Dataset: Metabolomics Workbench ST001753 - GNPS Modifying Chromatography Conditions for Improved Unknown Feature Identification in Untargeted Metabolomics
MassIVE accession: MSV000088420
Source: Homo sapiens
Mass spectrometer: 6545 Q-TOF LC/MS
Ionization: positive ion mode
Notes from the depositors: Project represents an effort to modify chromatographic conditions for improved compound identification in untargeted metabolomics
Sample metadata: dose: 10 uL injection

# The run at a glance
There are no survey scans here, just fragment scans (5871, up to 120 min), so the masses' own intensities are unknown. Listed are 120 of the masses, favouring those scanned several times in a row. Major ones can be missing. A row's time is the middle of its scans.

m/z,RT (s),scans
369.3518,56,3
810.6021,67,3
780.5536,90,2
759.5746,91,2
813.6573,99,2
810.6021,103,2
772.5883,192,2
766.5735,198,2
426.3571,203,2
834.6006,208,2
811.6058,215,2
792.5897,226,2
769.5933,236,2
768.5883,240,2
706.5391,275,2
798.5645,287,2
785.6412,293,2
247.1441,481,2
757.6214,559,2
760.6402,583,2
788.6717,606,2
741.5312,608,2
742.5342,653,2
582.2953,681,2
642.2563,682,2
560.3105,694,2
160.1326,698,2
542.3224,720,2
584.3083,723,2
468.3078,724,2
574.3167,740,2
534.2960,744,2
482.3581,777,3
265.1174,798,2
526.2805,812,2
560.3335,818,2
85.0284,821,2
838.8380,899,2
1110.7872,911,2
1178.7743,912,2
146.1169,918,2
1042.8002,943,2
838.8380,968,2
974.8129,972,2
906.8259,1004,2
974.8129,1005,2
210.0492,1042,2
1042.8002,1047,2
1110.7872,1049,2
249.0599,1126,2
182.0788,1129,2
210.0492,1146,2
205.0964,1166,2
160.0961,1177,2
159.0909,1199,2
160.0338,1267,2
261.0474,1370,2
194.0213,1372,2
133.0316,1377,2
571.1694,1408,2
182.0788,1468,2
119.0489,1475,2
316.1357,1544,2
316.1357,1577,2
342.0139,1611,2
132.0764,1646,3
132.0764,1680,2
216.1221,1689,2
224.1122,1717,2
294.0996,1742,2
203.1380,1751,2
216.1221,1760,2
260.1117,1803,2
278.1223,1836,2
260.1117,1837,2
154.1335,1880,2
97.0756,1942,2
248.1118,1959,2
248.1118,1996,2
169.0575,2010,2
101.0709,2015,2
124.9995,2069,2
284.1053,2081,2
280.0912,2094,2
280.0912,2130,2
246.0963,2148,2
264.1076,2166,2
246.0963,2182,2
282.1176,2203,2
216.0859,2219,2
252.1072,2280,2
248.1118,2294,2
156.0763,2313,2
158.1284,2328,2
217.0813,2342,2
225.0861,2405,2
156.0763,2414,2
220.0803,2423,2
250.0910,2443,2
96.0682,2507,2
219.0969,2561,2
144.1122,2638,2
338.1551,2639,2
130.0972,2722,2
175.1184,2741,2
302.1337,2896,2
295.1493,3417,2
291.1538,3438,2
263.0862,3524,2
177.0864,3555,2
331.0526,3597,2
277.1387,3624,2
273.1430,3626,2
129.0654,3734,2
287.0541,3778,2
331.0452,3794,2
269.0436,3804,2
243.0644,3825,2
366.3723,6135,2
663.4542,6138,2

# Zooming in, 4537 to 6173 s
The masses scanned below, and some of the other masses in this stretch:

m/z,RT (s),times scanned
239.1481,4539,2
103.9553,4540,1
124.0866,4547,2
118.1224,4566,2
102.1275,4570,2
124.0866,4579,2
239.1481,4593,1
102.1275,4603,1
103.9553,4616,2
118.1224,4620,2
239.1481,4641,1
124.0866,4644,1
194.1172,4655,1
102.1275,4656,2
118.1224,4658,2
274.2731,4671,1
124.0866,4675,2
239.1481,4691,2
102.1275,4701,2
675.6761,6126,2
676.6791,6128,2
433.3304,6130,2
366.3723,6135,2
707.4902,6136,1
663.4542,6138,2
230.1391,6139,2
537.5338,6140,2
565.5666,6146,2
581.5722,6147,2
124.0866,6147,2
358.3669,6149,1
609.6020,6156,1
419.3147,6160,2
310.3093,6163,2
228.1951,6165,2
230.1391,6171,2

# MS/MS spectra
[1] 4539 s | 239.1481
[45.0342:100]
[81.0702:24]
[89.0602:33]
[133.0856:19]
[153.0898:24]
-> Likely pentaethylene glycol, OCCOCCOCCOCCOCCO or a close isomer (C10H22O6, [M+H]+). Likely class: Organooxygen compounds.
Assigned peaks: m/z 153.0898 C9H13O2+ | m/z 133.0856 C6H13O3+ | m/z 89.0602 C4H9O2+ | m/z 81.0702 C6H9+ | m/z 45.0342 C2H5O+
Ranked candidates for C10H22O6 [M+H]+: pentaethylene glycol, OCCOCCOCCOCCOCCO: 32% | other: 68%

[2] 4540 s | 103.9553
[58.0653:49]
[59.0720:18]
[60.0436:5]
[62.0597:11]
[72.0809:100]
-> No confident formula. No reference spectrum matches.

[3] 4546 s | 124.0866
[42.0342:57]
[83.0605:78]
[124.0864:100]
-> The ion is C6H10N3+. Likely class: Organonitrogen compounds.
Assigned peaks: m/z 124.0864 C6H10N3+ precursor | m/z 83.0605 C4H7N2+ | m/z 42.0342 C2H4N+

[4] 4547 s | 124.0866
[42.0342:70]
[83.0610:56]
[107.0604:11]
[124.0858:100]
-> The ion is C6H10N3+.
Assigned peaks: m/z 124.0858 C6H10N3+ precursor | m/z 107.0604 C6H7N2+ | m/z 83.0610 C4H7N2+ | m/z 42.0342 C2H4N+

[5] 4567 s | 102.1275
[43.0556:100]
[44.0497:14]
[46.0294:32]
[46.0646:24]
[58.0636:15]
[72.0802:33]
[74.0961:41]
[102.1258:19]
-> The ion is C6H16N+. This scan alone may not settle the call.

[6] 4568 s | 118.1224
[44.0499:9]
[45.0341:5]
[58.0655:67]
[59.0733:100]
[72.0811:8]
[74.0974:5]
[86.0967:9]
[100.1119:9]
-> Likely N,N-Diethylethanolamine, CCN(CC)CCO (C6H15NO, [M+H]+). Likely class: Organonitrogen compounds.
Assigned peaks: m/z 100.1119 C6H14N+ | m/z 86.0967 C5H12N+ | m/z 74.0974 C4H12N+ | m/z 72.0811 C4H10N+ | m/z 58.0655 C3H8N+ | m/z 45.0341 C2H5O+ | m/z 44.0499 C2H6N+
Ranked candidates for C6H15NO [M+H]+: N,N-Diethylethanolamine, CCN(CC)CCO: 79% | other: 21%

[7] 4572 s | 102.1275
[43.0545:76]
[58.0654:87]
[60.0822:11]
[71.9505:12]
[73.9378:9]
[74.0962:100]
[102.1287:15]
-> The ion is C6H16N+. Likely class: Organonitrogen compounds.
Assigned peaks: m/z 102.1287 C6H16N+ precursor | m/z 74.0962 C4H12N+ | m/z 58.0654 C3H8N+ | m/z 43.0545 C3H7+

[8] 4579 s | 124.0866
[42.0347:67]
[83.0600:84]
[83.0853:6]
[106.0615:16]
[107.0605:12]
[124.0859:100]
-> The ion is C6H10N3+.
Assigned peaks: m/z 124.0859 C6H10N3+ precursor | m/z 107.0605 C6H7N2+ | m/z 83.0600 C4H7N2+ | m/z 42.0347 C2H4N+

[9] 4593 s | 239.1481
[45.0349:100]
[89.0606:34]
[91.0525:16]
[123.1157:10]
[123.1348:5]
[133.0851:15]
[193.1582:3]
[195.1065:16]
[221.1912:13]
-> The ion is C10H23O6+. This scan alone may not settle the call.

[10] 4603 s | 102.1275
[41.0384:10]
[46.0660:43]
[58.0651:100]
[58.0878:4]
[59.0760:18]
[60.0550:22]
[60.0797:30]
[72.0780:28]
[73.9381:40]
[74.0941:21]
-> Ion C6H16N+, likely [M+H]+ of C6H15N; structure open. Likely class: Organonitrogen compounds. This scan alone may not settle the call.
Assigned peaks: m/z 60.0797 C3H10N+ | m/z 58.0651 C3H8N+ | m/z 46.0660 C2H8N+ | m/z 41.0384 C3H5+
Ranked candidates for C6H15N [M+H]+: hexylamine, CCCCCCN: 14% | Dipropylamine, CCCNCCC: 4% | other: 82%

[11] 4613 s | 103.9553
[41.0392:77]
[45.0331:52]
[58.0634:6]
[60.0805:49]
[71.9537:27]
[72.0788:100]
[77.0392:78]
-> No confident formula. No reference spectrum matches.

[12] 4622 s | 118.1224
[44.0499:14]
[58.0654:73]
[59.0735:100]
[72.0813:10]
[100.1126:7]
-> Likely N,N-Diethylethanolamine, CCN(CC)CCO (C6H15NO, [M+H]+). Likely class: Organonitrogen compounds.
Assigned peaks: m/z 100.1126 C6H14N+ | m/z 72.0813 C4H10N+ | m/z 58.0654 C3H8N+ | m/z 44.0499 C2H6N+
Ranked candidates for C6H15NO [M+H]+: N,N-Diethylethanolamine, CCN(CC)CCO: 80% | other: 20%

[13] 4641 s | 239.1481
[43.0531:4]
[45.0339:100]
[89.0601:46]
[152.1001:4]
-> Ion C10H23O6+, likely [M+H]+ of C10H22O6; structure open.
Assigned peaks: m/z 89.0601 C4H9O2+ | m/z 45.0339 C2H5O+ | m/z 43.0531 C3H7+
Ranked candidates for C10H22O6 [M+H]+: pentaethylene glycol, OCCOCCOCCOCCOCCO: 28% | other: 72%

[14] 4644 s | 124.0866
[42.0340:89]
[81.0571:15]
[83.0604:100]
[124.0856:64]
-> The ion is C6H10N3+.
Assigned peaks: m/z 124.0856 C6H10N3+ precursor | m/z 83.0604 C4H7N2+ | m/z 42.0340 C2H4N+

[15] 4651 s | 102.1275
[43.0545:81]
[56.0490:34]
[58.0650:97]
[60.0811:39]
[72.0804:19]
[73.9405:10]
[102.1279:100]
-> The ion is C6H16N+. Likely class: Organonitrogen compounds.
Assigned peaks: m/z 102.1279 C6H16N+ precursor | m/z 72.0804 C4H10N+ | m/z 60.0811 C3H10N+ | m/z 58.0650 C3H8N+ | m/z 43.0545 C3H7+

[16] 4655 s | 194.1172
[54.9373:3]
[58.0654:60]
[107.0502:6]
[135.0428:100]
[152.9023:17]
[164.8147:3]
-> Tentatively (4-carboxyphenyl)methyl-trimethylazanium, C[N+](C)(C)Cc1ccc(C(=O)O)cc1 (C11H16NO2, [M]+).
Assigned peaks: m/z 135.0428 C8H7O2+ | m/z 58.0654 C3H8N+
Ranked candidates for C11H16NO2 [M]+: (4-carboxyphenyl)methyl-trimethylazanium, C[N+](C)(C)Cc1ccc(C(=O)O)cc1: 57% | (3-carboxyphenyl)methyl-trimethylazanium, C[N+](C)(C)Cc1cccc(C(=O)O)c1: 6% | other: 37%

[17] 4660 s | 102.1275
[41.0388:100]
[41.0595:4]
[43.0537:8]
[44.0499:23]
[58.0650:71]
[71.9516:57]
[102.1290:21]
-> Ion C6H16N+, likely [M+H]+ of C6H15N; structure open. Likely class: Organonitrogen compounds.
Assigned peaks: m/z 58.0650 C3H8N+ | m/z 44.0499 C2H6N+ | m/z 43.0537 C3H7+ | m/z 41.0388 C3H5+
Ranked candidates for C6H15N [M+H]+: Triethylamine, CCN(CC)CC: 38% | N,N-dimethylbutylamine, CCCCN(C)C: 9% | other: 53%

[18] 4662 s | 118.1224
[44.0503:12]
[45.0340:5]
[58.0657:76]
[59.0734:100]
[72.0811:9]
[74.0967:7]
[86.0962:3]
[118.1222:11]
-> Likely N,N-Diethylethanolamine, CCN(CC)CCO (C6H15NO, [M+H]+). Likely class: Organonitrogen compounds.
Assigned peaks: m/z 118.1222 C6H16NO+ precursor | m/z 74.0967 C4H12N+ | m/z 72.0811 C4H10N+ | m/z 58.0657 C3H8N+ | m/z 45.0340 C2H5O+ | m/z 44.0503 C2H6N+
Ranked candidates for C6H15NO [M+H]+: N,N-Diethylethanolamine, CCN(CC)CCO: 79% | other: 21%

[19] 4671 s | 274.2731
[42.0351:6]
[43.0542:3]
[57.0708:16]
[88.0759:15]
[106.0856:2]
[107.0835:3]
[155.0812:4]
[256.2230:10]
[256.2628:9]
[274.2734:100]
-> Tentatively Lauryldiethanolamine, CCCCCCCCCCCCN(CCO)CCO or a related isomer (C16H35NO2, [M+H]+).
Assigned peaks: m/z 274.2734 C16H36NO2+ precursor | m/z 256.2628 C16H34NO+ | m/z 106.0856 C4H12NO2+ | m/z 88.0759 C4H10NO+ | m/z 57.0708 C4H9+ | m/z 43.0542 C3H7+

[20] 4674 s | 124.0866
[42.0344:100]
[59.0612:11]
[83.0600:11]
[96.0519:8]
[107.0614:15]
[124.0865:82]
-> The ion is C6H10N3+.
Assigned peaks: m/z 124.0865 C6H10N3+ precursor | m/z 107.0614 C6H7N2+ | m/z 83.0600 C4H7N2+ | m/z 59.0612 C2H7N2+ | m/z 42.0344 C2H4N+

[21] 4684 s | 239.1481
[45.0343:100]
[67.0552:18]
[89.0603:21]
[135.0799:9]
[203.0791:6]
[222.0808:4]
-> Ion C10H23O6+, likely [M+H]+ of C10H22O6; structure open.
Assigned peaks: m/z 135.0799 C9H11O+ | m/z 89.0603 C4H9O2+ | m/z 67.0552 C5H7+ | m/z 45.0343 C2H5O+
Ranked candidates for C10H22O6 [M+H]+: pentaethylene glycol, OCCOCCOCCOCCOCCO: 50% | other: 50%

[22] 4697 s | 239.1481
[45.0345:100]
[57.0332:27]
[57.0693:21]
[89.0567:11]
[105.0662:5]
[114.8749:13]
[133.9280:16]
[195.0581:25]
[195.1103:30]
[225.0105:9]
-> Tentative composition C10H23O6+.
Assigned peaks: m/z 57.0693 C4H9+ | m/z 57.0332 C3H5O+ | m/z 45.0345 C2H5O+
Ranked candidates for C10H22O6 [M+H]+: pentaethylene glycol, OCCOCCOCCOCCOCCO: 12% | other: 88%

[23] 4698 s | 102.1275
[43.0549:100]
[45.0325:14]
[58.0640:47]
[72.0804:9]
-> The ion is C6H16N+. Likely class: Organonitrogen compounds.
Assigned peaks: m/z 72.0804 C4H10N+ | m/z 58.0640 C3H8N+ | m/z 43.0549 C3H7+

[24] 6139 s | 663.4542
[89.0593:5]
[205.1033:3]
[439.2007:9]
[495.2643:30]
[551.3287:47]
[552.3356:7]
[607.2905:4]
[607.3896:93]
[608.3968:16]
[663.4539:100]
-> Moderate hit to Tris(2,4-di-tert-butylphenyl)phosphate, CC(C)(C)c1ccc(OP(=O)(Oc2ccc(C(C)(C)C)cc2C(C)(C)C)Oc2ccc(C(C)(C)C)cc2C(C)(C)C)c(C(C)(C)C)c1; C42H63O4P as [M+H]+. The formula is firmer than the structure. Class: Organic phosphoric acids and derivatives.
Assigned peaks: m/z 663.4539 C42H64O4P+ precursor | m/z 608.3968 C38H57O4P+• | m/z 607.3896 C38H56O4P+ | m/z 551.3287 C34H48O4P+ | m/z 495.2643 C30H40O4P+ | m/z 439.2007 C26H32O4P+

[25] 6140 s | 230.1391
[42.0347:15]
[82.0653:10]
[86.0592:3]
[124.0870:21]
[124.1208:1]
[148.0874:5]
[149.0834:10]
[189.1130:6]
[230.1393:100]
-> The ion is C12H16N5+. Likely class: Diazines.
Assigned peaks: m/z 230.1393 C12H16N5+ precursor | m/z 189.1130 C10H13N4+ | m/z 148.0874 C8H10N3+ | m/z 124.0870 C6H10N3+ | m/z 82.0653 C5H8N+ | m/z 42.0347 C2H4N+

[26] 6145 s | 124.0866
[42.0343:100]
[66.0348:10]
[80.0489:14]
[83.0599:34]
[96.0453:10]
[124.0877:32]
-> The ion is C6H10N3+.
Assigned peaks: m/z 124.0877 C6H10N3+ precursor | m/z 83.0599 C4H7N2+ | m/z 80.0489 C5H6N+ | m/z 66.0348 C4H4N+ | m/z 42.0343 C2H4N+

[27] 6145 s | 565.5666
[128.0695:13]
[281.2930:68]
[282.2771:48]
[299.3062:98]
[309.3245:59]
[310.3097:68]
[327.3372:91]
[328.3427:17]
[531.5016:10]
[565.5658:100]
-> Tentatively N-[2-(hexadecanoylamino)ethyl]octadecanamide, CCCCCCCCCCCCCCCCCC(=O)NCCNC(=O)CCCCCCCCCCCCCCC or a related isomer (C36H72N2O2, [M+H]+).
Assigned peaks: m/z 565.5658 C36H73N2O2+ precursor | m/z 327.3372 C20H43N2O+ | m/z 310.3097 C20H40NO+ | m/z 309.3245 C20H41N2+ | m/z 299.3062 C18H39N2O+ | m/z 282.2771 C18H36NO+ | m/z 281.2930 C18H37N2+ | m/z 128.0695 C6H10NO2+

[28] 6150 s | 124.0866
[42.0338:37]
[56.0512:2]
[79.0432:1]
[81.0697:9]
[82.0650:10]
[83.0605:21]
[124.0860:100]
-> The ion is C6H10N3+.
Assigned peaks: m/z 124.0860 C6H10N3+ precursor | m/z 83.0605 C4H7N2+ | m/z 82.0650 C5H8N+ | m/z 42.0338 C2H4N+

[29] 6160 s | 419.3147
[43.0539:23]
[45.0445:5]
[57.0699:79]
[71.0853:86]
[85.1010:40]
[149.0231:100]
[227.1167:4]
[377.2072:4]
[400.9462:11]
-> [M+H]+ of Bis(3,5,5-trimethylhexyl) phthalate (C26H42O4); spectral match. CC(CCOC(=O)c1ccccc1C(=O)OCCC(C)CC(C)(C)C)CC(C)(C)C Could also be Diisononyl phthalate (CC(C)CCCCCCOC(=O)c1ccccc1C(=O)OCCCCCCC(C)C).
Assigned peaks: m/z 149.0231 C8H5O3+ | m/z 85.1010 C6H13+ | m/z 71.0853 C5H11+ | m/z 57.0699 C4H9+ | m/z 43.0539 C3H7+

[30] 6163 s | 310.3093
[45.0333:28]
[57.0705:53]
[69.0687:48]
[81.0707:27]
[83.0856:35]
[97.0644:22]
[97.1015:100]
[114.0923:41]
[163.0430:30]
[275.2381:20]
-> Ion C20H40NO+, likely [M+H]+ of C20H39NO; structure open.
Assigned peaks: m/z 114.0923 C6H12NO+ | m/z 97.1015 C7H13+ | m/z 97.0644 C6H9O+ | m/z 83.0856 C6H11+ | m/z 81.0707 C6H9+ | m/z 69.0687 C5H9+ | m/z 57.0705 C4H9+ | m/z 45.0333 C2H5O+

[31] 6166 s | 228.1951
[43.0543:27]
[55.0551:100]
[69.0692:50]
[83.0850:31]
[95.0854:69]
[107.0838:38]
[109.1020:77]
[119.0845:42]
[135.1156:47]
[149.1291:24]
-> The ion is C13H26NO2+.
Assigned peaks: m/z 135.1156 C10H15+ | m/z 119.0845 C9H11+ | m/z 109.1020 C8H13+ | m/z 95.0854 C7H11+ | m/z 83.0850 C6H11+ | m/z 69.0692 C5H9+ | m/z 55.0551 C4H7+ | m/z 43.0543 C3H7+

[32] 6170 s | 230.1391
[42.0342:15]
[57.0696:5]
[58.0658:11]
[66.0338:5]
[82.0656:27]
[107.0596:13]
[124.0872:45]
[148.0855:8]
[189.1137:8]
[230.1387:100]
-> The ion is C12H16N5+. Likely class: Diazines.
Assigned peaks: m/z 230.1387 C12H16N5+ precursor | m/z 189.1137 C10H13N4+ | m/z 124.0872 C6H10N3+ | m/z 107.0596 C6H7N2+ | m/z 82.0656 C5H8N+ | m/z 66.0338 C4H4N+ | m/z 58.0658 C3H8N+ | m/z 57.0696 C4H9+ | m/z 42.0342 C2H4N+

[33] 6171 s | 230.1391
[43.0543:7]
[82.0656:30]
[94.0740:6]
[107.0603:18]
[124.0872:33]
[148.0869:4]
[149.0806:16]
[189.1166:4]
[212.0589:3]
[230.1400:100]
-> The ion is C12H16N5+. Likely class: Diazines.
Assigned peaks: m/z 230.1400 C12H16N5+ precursor | m/z 148.0869 C8H10N3+ | m/z 124.0872 C6H10N3+ | m/z 107.0603 C6H7N2+ | m/z 82.0656 C5H8N+ | m/z 43.0543 C3H7+

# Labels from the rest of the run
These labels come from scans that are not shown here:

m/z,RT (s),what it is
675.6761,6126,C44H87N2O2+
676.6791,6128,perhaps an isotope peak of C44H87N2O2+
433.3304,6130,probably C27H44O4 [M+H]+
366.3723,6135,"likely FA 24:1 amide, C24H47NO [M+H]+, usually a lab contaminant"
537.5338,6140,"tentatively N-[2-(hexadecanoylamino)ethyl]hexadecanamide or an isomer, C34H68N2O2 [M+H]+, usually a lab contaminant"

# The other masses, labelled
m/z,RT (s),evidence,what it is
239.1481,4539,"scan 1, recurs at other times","likely pentaethylene glycol or an isomer, C10H22O6 [M+H]+, usually a lab contaminant (perhaps background, or a peak's tail)"
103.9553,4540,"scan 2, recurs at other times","unknown (perhaps background, or a peak's tail)"
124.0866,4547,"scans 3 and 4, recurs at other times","C6H10N3+ (perhaps background, or a peak's tail)"
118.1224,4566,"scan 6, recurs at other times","likely N,N-Diethylethanolamine, C6H15NO [M+H]+, usually a lab contaminant (perhaps background, or a peak's tail)"
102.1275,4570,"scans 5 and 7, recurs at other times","probably C6H16N+ (perhaps background, or a peak's tail)"
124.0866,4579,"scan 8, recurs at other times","C6H10N3+ (perhaps background, or a peak's tail)"
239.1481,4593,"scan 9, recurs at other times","probably C10H23O6+ (perhaps background, or a peak's tail)"
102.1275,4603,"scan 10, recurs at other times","probably C6H15N [M+H]+ (perhaps background, or a peak's tail)"
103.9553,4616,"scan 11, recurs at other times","unknown (perhaps background, or a peak's tail)"
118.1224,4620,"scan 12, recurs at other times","likely N,N-Diethylethanolamine, C6H15NO [M+H]+, usually a lab contaminant (perhaps background, or a peak's tail)"
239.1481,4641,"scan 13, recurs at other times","probably C10H22O6 [M+H]+ (perhaps background, or a peak's tail)"
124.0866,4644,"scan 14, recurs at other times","C6H10N3+ (perhaps background, or a peak's tail)"
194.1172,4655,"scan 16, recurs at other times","tentatively (4-carboxyphenyl)methyl-trimethylazanium, C11H16NO2 [M]+, usually a lab contaminant (perhaps background, or a peak's tail)"
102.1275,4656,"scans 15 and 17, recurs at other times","probably C6H15N [M+H]+ (perhaps background, or a peak's tail)"
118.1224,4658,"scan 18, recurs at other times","likely N,N-Diethylethanolamine, C6H15NO [M+H]+, usually a lab contaminant (perhaps background, or a peak's tail)"
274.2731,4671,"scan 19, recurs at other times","tentatively Lauryldiethanolamine or an isomer, C16H35NO2 [M+H]+, usually a lab contaminant (perhaps background, or a peak's tail)"
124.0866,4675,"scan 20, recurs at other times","C6H10N3+ (perhaps background, or a peak's tail)"
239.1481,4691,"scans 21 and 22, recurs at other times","probably C10H22O6 [M+H]+ (perhaps background, or a peak's tail)"
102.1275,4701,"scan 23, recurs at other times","C6H16N+ (perhaps background, or a peak's tail)"
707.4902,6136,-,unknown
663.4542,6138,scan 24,"tentatively Tris(2,4-di-tert-butylphenyl)phosphate or an isomer, C42H63O4P [M+H]+, usually a lab contaminant"
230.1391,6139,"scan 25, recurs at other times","C12H16N5+ (perhaps background, or a peak's tail)"
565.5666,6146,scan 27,"tentatively N-[2-(hexadecanoylamino)ethyl]octadecanamide or an isomer, C36H72N2O2 [M+H]+, usually a lab contaminant"
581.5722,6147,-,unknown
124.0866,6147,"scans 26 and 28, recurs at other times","C6H10N3+ (perhaps background, or a peak's tail)"
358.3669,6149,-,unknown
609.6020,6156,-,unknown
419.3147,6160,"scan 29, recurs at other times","putatively Bis(3,5,5-trimethylhexyl) phthalate or an isomer, C26H42O4 [M+H]+, usually a lab contaminant (perhaps background, or a peak's tail)"
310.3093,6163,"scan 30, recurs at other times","probably C20H39NO [M+H]+ (perhaps background, or a peak's tail)"
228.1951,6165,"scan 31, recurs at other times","C13H26NO2+ (perhaps background, or a peak's tail)"
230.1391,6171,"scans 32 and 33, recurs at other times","C12H16N5+ (perhaps background, or a peak's tail)"